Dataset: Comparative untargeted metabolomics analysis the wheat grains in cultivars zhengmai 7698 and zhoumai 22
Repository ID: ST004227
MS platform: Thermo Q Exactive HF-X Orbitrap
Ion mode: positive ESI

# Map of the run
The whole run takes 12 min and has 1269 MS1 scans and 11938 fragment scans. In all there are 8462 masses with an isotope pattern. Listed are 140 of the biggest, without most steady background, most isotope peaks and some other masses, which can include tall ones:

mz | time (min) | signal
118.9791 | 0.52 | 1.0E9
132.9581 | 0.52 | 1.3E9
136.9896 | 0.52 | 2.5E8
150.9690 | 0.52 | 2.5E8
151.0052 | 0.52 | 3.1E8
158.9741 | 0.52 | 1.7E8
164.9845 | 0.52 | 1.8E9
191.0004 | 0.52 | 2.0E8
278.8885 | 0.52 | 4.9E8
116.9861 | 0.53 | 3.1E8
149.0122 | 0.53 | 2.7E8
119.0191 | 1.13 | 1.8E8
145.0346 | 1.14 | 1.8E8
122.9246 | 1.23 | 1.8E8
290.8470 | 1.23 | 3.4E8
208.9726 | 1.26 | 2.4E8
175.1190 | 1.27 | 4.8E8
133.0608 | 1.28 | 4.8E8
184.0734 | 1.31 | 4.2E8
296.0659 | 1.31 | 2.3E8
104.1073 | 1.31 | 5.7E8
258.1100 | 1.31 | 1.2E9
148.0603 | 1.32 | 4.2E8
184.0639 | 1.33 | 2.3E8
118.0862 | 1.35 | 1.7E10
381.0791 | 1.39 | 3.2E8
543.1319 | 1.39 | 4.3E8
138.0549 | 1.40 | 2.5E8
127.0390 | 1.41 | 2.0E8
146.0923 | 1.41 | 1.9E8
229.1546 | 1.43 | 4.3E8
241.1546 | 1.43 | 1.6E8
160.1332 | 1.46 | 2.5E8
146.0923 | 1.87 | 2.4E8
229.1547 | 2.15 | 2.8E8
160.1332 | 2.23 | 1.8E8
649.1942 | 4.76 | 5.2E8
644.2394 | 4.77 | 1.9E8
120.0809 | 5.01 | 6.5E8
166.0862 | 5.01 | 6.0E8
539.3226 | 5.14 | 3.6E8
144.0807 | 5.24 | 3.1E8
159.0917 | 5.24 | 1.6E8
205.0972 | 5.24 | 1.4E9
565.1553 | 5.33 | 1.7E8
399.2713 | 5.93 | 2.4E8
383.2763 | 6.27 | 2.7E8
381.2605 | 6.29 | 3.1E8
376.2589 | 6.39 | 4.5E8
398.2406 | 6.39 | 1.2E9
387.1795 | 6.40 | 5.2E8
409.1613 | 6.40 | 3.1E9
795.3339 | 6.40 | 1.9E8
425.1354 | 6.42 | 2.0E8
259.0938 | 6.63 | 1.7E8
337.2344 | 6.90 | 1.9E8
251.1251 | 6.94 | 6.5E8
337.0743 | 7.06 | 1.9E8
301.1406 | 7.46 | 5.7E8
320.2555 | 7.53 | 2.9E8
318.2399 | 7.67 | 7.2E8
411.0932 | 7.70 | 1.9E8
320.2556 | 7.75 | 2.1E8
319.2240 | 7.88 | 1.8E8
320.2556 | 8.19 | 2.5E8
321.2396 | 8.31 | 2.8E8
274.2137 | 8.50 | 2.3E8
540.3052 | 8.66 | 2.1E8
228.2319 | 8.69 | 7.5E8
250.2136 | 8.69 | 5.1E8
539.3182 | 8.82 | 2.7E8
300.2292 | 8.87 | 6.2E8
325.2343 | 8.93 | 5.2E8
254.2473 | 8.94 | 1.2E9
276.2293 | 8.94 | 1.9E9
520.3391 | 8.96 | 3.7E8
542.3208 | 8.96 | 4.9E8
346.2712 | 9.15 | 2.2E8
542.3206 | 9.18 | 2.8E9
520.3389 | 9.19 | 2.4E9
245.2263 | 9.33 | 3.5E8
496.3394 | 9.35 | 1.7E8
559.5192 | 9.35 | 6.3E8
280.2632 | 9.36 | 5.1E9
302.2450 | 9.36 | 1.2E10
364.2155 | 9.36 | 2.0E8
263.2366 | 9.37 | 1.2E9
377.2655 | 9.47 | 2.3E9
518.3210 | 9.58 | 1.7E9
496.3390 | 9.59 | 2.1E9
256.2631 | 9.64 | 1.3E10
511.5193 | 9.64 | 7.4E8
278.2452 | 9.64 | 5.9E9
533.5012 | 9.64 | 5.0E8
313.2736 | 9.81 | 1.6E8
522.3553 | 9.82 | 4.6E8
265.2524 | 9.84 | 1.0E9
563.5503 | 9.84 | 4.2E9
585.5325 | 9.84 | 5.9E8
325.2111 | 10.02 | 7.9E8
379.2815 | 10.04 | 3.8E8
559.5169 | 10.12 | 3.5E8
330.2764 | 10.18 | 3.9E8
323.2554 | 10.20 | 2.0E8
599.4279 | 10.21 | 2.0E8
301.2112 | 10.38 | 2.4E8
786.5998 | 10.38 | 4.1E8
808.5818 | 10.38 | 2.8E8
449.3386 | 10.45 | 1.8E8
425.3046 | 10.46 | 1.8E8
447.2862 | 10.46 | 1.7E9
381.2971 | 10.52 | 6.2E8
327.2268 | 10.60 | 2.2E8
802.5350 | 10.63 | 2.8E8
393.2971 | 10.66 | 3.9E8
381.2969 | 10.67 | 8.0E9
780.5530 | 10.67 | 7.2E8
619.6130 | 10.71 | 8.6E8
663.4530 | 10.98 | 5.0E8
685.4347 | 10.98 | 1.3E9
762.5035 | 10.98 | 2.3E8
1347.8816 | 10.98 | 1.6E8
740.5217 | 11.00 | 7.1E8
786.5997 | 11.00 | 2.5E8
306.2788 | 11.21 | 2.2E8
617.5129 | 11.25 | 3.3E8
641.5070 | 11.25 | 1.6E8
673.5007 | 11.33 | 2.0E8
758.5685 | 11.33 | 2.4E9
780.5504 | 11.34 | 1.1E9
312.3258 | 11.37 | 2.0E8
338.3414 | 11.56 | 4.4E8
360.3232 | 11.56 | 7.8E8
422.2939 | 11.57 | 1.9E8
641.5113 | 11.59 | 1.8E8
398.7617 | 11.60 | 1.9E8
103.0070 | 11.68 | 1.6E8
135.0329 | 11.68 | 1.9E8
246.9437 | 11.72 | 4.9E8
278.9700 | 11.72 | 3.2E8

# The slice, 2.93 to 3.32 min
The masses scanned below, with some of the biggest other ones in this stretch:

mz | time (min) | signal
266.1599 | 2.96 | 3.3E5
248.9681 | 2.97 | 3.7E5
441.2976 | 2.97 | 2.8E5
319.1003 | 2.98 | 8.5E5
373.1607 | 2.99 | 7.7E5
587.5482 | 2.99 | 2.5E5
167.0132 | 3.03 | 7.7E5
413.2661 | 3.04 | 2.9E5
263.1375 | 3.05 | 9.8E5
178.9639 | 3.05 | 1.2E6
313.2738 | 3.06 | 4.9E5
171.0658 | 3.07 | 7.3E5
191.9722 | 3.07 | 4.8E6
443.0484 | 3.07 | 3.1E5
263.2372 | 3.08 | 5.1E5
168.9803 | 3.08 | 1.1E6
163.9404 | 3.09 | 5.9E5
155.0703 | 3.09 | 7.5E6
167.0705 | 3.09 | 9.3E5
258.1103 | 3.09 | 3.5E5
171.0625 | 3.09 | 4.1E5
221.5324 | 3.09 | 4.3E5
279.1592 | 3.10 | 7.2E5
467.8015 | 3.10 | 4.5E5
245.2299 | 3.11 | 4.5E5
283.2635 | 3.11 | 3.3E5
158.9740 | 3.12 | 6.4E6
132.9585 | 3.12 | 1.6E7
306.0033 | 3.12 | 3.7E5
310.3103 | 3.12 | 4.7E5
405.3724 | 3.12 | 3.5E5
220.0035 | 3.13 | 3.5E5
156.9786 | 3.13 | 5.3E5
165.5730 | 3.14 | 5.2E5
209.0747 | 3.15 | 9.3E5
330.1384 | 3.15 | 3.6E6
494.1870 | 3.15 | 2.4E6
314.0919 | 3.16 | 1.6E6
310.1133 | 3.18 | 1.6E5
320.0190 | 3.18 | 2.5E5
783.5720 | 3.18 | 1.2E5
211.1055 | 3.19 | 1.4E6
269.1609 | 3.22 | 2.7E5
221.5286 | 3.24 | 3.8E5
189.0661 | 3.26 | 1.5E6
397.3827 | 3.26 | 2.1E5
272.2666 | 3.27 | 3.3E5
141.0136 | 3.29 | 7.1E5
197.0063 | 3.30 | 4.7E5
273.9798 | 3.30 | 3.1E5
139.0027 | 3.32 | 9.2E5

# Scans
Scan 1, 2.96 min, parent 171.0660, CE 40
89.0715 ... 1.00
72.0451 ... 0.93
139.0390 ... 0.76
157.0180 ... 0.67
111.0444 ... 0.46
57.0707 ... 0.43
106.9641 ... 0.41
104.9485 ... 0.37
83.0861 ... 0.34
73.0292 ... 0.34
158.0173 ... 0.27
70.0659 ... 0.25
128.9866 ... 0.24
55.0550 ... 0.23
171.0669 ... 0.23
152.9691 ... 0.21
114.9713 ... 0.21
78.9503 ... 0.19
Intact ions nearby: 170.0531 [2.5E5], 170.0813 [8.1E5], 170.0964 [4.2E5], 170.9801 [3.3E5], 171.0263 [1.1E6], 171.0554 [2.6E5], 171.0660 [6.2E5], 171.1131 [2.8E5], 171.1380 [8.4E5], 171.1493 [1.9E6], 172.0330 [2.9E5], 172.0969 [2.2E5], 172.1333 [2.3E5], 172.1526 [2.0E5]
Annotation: Losses from the precursor: C2H4O2 to 111.0444. Low-mass fragments fit 111.0444 C6H7O2+, 89.0715 C3H9N2O+, 83.0861 C6H11+, 73.0292 C3H5O2+, 57.0707 C4H9+. The spectrum may be mixed.

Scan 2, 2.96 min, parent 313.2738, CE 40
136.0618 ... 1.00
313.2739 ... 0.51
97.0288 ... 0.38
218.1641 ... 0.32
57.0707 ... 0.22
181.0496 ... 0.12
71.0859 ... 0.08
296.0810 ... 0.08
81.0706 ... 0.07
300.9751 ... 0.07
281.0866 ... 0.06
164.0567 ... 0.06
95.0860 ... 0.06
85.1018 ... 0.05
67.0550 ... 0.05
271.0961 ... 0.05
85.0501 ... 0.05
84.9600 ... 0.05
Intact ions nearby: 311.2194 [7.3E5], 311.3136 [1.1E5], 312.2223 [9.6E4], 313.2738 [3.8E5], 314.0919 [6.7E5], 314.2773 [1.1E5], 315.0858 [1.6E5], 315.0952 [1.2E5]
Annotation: Low-mass fragments fit 97.0288 C5H5O2+, 95.0860 C7H11+, 81.0706 C6H9+, 71.0859 C5H11+, 57.0707 C4H9+.

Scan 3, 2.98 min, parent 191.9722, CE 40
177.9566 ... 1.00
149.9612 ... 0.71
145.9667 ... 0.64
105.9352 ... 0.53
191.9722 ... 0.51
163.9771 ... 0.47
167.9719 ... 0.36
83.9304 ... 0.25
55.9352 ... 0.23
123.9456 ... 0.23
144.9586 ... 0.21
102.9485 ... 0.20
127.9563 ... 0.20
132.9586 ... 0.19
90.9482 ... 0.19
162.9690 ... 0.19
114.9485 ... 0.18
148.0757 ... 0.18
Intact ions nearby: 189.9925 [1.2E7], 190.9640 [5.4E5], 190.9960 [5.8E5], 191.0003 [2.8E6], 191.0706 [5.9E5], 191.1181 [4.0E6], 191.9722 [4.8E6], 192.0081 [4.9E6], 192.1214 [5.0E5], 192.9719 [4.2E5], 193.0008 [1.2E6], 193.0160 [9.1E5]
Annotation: Likely inorganic or metal-containing ion. The spectrum may be mixed.

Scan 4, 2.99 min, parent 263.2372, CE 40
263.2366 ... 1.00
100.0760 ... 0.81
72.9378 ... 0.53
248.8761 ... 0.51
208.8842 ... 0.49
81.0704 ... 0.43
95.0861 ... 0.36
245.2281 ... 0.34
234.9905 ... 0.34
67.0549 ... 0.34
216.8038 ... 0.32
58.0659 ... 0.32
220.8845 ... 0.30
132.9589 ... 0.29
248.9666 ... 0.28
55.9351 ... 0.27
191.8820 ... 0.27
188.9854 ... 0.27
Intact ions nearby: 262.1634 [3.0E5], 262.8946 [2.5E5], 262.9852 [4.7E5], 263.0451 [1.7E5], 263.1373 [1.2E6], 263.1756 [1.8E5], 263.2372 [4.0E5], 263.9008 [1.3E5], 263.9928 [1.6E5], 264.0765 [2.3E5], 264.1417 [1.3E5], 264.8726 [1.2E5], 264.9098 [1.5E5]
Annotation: Losses from the precursor: H2O to 245.2281. Low-mass fragments fit 95.0861 C7H11+, 81.0704 C6H9+, 67.0549 C5H7+, 58.0659 C3H8N+. The spectrum may be mixed.

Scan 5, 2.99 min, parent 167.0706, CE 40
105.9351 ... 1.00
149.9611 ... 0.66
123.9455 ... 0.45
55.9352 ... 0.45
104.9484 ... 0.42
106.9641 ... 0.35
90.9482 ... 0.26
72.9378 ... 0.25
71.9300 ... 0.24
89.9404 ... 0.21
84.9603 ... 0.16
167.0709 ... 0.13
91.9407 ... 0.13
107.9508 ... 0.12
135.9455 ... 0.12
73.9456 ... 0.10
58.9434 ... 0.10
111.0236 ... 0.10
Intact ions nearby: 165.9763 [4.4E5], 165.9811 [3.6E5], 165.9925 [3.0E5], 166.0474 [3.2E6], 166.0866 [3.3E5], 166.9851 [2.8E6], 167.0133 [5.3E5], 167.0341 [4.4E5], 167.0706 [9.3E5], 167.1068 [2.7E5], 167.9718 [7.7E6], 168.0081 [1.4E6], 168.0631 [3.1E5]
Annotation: Likely inorganic or metal-containing ion. The spectrum may be mixed.

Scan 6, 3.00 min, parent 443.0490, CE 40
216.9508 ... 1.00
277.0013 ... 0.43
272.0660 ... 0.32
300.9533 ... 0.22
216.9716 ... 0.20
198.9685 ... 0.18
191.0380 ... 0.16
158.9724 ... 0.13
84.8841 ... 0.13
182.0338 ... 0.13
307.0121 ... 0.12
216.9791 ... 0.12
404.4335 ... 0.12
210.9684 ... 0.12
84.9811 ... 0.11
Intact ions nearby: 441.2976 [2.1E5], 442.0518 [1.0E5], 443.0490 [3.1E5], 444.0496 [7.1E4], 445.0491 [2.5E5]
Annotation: Likely inorganic or metal-containing ion.

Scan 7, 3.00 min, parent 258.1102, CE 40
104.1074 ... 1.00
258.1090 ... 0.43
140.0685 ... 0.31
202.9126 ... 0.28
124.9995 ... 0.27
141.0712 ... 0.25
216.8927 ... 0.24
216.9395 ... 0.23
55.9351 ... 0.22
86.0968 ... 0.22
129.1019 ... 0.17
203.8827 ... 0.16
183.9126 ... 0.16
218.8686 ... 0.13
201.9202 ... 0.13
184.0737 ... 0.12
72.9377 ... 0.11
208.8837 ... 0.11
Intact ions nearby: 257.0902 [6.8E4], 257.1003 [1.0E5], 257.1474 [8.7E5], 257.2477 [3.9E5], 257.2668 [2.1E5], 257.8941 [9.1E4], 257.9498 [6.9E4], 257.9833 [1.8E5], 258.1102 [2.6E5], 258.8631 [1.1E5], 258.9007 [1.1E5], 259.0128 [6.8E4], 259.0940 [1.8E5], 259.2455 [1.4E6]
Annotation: Composition C8H21NO6P+; not identified further. The spectrum may be mixed.

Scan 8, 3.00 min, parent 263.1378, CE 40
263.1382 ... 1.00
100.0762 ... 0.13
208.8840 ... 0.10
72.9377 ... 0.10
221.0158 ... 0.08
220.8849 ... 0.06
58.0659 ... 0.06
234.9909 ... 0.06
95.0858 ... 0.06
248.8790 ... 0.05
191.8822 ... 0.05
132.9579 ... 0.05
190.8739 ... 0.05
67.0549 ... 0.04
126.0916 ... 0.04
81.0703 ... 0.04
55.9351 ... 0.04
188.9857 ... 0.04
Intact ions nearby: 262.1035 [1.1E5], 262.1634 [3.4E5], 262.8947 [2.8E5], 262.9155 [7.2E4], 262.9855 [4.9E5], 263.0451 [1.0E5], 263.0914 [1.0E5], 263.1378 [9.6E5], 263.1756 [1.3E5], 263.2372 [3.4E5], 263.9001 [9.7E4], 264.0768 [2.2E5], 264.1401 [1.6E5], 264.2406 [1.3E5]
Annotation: Best ion formula, uncertain: C12H20N2NaO3+. This ion alone may not settle the call. The spectrum may be mixed.

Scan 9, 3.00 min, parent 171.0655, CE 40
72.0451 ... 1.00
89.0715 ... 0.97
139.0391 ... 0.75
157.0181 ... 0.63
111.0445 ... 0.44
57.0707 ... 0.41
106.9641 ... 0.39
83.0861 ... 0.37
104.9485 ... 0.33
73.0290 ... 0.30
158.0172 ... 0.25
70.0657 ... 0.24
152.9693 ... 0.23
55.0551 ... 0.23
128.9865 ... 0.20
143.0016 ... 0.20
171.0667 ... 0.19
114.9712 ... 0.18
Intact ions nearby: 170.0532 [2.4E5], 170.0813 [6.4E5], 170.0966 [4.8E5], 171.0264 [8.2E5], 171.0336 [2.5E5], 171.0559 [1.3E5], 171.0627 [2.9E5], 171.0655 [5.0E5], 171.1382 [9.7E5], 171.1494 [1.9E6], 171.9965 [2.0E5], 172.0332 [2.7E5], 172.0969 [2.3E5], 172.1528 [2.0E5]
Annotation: Losses from the precursor: CH4O to 139.0391, C2H4O2 to 111.0445. Low-mass fragments fit 111.0445 C6H7O2+, 89.0715 C3H9N2O+, 83.0861 C6H11+, 73.0290 C3H5O2+, 57.0707 C4H9+. The spectrum may be mixed.

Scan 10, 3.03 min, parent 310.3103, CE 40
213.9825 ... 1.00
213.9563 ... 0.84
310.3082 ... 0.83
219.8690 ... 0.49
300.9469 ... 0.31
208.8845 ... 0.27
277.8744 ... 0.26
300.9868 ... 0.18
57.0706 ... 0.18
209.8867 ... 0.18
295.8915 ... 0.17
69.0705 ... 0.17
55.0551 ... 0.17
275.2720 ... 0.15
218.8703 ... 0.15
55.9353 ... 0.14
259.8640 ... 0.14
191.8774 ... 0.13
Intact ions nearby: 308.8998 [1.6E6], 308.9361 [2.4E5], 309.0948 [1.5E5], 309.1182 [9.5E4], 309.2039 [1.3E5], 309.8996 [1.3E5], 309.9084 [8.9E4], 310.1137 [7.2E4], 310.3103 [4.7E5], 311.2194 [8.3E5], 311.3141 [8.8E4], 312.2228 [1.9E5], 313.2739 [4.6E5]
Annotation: Low-mass fragments fit 69.0705 C5H9+, 57.0706 C4H9+, 55.0551 C4H7+.

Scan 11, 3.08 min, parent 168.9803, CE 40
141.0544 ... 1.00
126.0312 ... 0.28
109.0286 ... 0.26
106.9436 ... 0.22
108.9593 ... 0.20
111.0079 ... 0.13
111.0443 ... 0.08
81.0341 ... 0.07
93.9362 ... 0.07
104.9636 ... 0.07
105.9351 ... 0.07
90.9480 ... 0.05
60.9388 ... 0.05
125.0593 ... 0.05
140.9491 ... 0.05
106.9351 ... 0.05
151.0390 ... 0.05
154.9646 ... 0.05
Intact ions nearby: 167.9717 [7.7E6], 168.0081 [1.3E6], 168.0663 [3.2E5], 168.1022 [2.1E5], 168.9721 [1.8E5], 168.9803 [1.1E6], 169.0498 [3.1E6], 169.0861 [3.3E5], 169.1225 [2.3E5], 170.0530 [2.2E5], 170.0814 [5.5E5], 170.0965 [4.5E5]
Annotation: No confident match or formula. The spectrum may be mixed.

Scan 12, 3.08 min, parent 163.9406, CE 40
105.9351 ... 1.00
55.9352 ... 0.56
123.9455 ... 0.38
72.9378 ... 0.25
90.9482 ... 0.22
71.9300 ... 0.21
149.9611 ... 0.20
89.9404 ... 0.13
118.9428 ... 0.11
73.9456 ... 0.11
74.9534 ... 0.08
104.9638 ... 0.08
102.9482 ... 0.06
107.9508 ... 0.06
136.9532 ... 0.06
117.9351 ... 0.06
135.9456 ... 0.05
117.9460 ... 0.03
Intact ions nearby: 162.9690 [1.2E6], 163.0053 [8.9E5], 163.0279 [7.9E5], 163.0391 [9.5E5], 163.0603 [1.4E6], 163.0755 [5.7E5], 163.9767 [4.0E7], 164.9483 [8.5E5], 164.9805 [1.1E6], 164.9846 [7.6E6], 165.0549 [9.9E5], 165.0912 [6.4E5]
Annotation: Likely inorganic or metal-containing ion. The spectrum may be mixed.

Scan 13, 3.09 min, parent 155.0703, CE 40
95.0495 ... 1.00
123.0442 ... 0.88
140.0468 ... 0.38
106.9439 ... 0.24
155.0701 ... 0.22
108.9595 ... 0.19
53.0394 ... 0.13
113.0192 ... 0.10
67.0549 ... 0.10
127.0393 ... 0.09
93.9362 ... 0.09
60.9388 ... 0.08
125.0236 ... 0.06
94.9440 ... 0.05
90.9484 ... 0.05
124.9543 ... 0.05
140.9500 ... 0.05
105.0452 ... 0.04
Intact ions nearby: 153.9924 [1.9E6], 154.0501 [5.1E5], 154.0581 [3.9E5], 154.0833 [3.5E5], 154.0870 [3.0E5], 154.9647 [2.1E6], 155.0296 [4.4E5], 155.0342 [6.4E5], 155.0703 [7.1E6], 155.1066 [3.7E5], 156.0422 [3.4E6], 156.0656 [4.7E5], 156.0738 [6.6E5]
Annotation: C8H11O3+; most likely C8H10O3 as [M+H]+. No structure assigned.
Structure candidates for C8H10O3 [M+H]+, most likely first: Syringol, COc1cccc(OC)c1O (0.12); none of these (0.88)

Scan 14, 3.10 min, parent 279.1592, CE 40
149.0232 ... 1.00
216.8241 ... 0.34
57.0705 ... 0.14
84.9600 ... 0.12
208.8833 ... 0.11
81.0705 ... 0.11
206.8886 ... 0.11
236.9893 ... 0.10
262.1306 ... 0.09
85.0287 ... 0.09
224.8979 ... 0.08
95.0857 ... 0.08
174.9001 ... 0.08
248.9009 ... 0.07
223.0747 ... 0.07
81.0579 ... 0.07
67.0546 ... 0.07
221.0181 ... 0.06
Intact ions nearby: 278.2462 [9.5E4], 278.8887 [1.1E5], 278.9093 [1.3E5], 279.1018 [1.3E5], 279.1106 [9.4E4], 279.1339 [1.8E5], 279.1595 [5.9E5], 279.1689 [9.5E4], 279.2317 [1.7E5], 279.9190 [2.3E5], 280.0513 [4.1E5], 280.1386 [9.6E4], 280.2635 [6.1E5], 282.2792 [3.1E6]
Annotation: [M+H]+ of C16H22O4; a weak lead is Dibutyl phthalate, CCCCOC(=O)c1ccccc1C(=O)OCCCC or something close to it. The spectrum may be mixed.

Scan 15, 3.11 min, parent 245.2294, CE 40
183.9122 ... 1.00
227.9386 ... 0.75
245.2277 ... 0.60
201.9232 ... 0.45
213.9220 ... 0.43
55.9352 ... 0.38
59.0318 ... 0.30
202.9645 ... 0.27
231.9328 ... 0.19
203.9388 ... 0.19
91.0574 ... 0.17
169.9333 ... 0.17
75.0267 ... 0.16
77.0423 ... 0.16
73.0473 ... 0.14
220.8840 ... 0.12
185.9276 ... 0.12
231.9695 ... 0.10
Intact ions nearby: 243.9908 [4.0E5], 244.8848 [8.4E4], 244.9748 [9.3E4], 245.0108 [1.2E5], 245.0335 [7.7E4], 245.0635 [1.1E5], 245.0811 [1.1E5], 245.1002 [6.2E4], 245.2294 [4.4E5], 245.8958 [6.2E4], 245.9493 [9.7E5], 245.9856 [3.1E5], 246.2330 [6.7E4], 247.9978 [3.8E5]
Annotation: Unknown. The spectrum may be mixed.

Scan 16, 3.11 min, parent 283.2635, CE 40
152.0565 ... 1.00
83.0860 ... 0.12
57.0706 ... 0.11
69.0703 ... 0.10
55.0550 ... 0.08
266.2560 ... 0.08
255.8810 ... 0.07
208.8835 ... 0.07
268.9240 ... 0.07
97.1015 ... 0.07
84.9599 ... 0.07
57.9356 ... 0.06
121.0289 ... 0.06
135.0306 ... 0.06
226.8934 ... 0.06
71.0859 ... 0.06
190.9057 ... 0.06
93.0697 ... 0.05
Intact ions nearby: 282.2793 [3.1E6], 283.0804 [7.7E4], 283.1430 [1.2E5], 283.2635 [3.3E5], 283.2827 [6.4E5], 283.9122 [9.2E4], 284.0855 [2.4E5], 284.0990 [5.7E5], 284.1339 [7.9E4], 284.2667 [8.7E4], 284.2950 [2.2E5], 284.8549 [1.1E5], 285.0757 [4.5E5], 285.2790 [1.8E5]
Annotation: Best ion formula, uncertain: C18H35O2+. The spectrum may be mixed.

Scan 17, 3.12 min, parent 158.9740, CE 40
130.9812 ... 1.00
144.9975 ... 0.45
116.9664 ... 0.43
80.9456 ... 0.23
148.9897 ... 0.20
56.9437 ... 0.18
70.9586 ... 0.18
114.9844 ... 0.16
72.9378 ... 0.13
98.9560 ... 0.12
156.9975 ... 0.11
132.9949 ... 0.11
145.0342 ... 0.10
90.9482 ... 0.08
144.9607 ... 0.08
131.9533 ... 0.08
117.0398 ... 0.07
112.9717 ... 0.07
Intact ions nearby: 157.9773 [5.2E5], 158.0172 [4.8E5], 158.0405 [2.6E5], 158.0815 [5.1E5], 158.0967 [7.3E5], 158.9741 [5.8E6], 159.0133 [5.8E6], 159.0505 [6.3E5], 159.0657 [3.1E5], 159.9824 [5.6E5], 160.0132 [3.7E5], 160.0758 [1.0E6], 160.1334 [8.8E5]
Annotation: Likely inorganic or metal-containing ion. The spectrum may be mixed.

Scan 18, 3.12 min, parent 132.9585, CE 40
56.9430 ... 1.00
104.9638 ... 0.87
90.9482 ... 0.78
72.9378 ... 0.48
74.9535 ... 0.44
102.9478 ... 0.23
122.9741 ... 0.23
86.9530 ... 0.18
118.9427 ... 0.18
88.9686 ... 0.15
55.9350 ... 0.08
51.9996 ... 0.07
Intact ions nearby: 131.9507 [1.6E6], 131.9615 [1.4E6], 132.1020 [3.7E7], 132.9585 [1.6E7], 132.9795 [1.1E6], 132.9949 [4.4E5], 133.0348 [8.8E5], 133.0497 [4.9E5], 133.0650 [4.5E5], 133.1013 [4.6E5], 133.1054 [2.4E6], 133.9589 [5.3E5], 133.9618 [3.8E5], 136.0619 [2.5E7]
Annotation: Likely inorganic or metal-containing ion.

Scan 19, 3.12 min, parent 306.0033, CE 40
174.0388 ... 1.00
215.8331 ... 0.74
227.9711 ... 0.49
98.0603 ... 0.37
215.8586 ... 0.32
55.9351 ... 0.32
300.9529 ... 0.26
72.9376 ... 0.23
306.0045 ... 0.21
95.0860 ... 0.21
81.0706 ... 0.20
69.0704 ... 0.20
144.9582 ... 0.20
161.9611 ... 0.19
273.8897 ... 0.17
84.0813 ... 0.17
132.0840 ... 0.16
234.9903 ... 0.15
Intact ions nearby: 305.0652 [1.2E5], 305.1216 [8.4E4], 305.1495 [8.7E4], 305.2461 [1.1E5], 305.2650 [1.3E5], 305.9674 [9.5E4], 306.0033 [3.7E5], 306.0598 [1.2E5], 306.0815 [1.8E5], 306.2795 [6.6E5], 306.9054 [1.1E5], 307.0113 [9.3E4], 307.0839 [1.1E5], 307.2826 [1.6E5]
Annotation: Reads as iron adduct ion (FeC9H14O8+). The spectrum may be mixed.

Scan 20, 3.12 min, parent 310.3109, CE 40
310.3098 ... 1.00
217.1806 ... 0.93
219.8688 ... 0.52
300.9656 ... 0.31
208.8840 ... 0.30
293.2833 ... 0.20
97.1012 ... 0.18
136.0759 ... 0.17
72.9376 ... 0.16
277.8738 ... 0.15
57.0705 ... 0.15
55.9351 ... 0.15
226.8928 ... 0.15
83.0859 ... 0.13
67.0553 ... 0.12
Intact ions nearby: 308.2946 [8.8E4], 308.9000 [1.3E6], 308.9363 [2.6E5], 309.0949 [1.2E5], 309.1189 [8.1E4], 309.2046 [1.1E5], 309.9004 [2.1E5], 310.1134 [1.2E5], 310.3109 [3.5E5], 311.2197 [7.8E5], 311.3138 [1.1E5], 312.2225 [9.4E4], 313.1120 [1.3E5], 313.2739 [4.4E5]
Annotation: Best ion formula, uncertain: C20H40NO+. This scan alone may not settle the call.

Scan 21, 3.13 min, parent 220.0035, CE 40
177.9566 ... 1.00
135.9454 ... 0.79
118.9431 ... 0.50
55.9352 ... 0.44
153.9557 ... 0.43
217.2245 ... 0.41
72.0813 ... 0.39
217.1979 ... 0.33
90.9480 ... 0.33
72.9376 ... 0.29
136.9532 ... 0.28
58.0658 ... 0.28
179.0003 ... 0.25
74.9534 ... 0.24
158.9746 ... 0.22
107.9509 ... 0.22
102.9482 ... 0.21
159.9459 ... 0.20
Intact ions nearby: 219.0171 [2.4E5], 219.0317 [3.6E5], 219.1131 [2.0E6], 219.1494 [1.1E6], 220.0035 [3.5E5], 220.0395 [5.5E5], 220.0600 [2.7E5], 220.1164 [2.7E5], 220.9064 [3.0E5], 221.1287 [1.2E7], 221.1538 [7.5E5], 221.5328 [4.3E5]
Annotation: Likely inorganic or metal-containing ion. The spectrum may be mixed.

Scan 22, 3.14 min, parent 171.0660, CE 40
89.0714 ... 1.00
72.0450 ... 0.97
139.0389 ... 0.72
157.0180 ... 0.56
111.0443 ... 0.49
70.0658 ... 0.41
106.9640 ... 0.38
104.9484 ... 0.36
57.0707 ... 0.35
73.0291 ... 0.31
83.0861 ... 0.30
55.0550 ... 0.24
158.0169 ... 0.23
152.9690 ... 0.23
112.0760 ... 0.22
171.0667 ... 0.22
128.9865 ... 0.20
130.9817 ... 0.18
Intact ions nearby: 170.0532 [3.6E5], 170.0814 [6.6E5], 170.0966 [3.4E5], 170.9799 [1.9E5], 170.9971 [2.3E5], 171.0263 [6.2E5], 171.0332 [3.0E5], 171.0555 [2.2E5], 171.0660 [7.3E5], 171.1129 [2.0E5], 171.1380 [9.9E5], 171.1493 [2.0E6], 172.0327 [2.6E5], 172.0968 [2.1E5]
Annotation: Losses from the precursor: C2H4O2 to 111.0443. Low-mass fragments fit 111.0443 C6H7O2+, 89.0714 C3H9N2O+, 83.0861 C6H11+, 73.0291 C3H5O2+, 57.0707 C4H9+. The spectrum may be mixed.

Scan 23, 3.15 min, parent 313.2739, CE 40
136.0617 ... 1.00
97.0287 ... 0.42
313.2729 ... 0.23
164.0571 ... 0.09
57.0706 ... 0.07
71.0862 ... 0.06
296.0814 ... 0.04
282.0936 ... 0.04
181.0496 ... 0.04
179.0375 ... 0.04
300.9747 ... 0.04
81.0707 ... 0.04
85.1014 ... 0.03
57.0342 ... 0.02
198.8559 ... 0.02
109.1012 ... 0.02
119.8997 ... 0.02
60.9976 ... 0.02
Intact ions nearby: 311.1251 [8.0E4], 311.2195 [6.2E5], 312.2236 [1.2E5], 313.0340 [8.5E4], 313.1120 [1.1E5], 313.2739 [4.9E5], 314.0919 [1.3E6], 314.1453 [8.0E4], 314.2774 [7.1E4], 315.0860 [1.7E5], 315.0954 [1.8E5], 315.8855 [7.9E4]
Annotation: Low-mass fragments fit 97.0287 C5H5O2+, 71.0862 C5H11+, 57.0706 C4H9+.

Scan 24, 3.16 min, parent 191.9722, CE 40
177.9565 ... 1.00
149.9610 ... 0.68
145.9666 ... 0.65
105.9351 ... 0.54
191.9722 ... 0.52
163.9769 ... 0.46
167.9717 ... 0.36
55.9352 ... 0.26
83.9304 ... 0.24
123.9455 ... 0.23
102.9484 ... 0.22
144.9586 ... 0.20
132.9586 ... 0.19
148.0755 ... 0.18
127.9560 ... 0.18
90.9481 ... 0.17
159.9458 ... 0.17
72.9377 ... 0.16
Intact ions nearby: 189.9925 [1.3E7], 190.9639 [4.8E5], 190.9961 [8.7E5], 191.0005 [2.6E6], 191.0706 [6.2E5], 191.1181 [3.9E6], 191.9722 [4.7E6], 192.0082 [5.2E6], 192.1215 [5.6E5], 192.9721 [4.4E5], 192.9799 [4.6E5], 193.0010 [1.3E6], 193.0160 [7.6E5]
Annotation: Likely inorganic or metal-containing ion. The spectrum may be mixed.

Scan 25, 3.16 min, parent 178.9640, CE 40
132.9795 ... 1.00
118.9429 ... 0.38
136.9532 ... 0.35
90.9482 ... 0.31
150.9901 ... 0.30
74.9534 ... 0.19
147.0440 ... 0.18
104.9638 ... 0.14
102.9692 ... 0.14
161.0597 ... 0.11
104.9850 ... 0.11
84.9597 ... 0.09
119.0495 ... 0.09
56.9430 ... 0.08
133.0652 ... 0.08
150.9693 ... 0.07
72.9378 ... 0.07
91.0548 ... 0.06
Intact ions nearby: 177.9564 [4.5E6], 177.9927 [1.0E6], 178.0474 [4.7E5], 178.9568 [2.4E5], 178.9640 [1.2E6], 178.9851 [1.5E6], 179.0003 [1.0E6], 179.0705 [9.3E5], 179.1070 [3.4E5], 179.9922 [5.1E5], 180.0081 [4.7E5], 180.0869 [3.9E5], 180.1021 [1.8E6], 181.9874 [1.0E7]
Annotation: Likely inorganic or metal-containing ion. The spectrum may be mixed.

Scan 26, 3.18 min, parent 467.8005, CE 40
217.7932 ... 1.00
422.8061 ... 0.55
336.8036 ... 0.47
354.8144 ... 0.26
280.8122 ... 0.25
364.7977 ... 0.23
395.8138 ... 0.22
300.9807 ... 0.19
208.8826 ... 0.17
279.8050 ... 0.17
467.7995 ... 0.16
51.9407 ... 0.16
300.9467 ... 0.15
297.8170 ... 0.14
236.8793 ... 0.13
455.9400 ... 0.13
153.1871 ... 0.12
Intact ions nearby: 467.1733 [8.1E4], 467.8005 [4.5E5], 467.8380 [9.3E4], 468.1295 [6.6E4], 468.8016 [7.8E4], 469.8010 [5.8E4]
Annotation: Likely inorganic or metal-containing ion.

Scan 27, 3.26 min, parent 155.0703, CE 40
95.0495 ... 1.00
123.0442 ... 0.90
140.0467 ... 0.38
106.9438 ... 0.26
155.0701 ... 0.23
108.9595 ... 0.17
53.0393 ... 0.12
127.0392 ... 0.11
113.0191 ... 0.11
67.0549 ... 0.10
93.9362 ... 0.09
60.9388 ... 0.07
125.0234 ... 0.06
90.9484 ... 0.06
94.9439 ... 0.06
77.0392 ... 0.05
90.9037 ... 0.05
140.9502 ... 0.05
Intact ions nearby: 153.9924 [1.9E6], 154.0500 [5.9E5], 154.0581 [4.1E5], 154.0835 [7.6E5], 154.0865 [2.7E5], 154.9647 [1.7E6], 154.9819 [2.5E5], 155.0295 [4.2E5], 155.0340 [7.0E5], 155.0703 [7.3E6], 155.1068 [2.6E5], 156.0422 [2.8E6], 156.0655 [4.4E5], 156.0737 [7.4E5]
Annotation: C8H11O3+; most likely C8H10O3 as [M+H]+. No structure assigned.
Structure candidates for C8H10O3 [M+H]+, most likely first: Syringol, COc1cccc(OC)c1O (0.12); none of these (0.88)

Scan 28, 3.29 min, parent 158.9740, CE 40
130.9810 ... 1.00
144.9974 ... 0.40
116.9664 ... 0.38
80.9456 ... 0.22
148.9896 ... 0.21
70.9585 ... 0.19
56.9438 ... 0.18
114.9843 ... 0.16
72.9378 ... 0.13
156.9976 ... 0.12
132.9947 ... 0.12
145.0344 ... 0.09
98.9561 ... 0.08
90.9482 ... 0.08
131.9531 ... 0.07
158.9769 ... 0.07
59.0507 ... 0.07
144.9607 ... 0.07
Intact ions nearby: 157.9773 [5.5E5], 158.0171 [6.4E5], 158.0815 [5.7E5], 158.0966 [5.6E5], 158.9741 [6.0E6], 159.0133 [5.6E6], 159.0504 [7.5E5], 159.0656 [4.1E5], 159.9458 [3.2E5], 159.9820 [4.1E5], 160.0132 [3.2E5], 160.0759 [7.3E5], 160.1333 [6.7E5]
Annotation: Likely inorganic or metal-containing ion. The spectrum may be mixed.

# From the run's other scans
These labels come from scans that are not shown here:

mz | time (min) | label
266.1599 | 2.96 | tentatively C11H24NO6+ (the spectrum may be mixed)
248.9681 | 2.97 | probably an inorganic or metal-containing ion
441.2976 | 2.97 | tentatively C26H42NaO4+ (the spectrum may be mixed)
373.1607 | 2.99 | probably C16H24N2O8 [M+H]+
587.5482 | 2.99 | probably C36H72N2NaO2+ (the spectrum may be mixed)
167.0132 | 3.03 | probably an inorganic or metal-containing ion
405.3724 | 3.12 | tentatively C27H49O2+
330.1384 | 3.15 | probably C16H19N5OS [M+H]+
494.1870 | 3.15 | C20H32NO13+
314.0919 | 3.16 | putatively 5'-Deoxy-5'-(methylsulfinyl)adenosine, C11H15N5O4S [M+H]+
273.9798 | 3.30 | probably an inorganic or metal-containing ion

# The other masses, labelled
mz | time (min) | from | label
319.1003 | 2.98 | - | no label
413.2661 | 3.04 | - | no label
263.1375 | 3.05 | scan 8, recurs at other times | tentatively C12H20N2NaO3+ (the spectrum may be mixed) (perhaps background, or a peak's tail)
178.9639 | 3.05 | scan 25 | probably an inorganic or metal-containing ion
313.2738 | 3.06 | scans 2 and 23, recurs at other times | no label (perhaps background, or a peak's tail)
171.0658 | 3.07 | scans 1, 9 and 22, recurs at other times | no label (perhaps background, or a peak's tail)
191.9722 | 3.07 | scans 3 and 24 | probably an inorganic or metal-containing ion
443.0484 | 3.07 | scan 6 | probably an inorganic or metal-containing ion
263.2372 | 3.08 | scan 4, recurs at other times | no label (perhaps background, or a peak's tail)
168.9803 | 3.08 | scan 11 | no label
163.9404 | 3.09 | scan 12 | probably an inorganic or metal-containing ion
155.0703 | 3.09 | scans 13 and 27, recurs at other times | probably C8H10O3 [M+H]+ (perhaps background, or a peak's tail)
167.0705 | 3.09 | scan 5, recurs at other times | probably an inorganic or metal-containing ion (perhaps background, or a peak's tail)
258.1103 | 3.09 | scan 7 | probably C8H21NO6P+ (the spectrum may be mixed)
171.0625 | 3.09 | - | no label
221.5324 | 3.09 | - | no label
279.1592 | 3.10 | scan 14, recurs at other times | tentatively Dibutyl phthalate or an isomer, C16H22O4 [M+H]+ (the spectrum may be mixed), usually a lab contaminant (perhaps background, or a peak's tail)
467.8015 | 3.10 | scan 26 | probably an inorganic or metal-containing ion
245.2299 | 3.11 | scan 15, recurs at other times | no label (perhaps background, or a peak's tail)
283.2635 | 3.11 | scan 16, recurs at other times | tentatively C18H35O2+ (the spectrum may be mixed) (perhaps background, or a peak's tail)
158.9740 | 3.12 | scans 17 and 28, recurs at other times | probably an inorganic or metal-containing ion (perhaps background, or a peak's tail)
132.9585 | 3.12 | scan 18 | probably an inorganic or metal-containing ion
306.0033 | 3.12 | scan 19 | probably an iron adduct ion
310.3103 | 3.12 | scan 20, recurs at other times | tentatively C20H40NO+ (perhaps background, or a peak's tail)
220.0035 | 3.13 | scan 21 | probably an inorganic or metal-containing ion
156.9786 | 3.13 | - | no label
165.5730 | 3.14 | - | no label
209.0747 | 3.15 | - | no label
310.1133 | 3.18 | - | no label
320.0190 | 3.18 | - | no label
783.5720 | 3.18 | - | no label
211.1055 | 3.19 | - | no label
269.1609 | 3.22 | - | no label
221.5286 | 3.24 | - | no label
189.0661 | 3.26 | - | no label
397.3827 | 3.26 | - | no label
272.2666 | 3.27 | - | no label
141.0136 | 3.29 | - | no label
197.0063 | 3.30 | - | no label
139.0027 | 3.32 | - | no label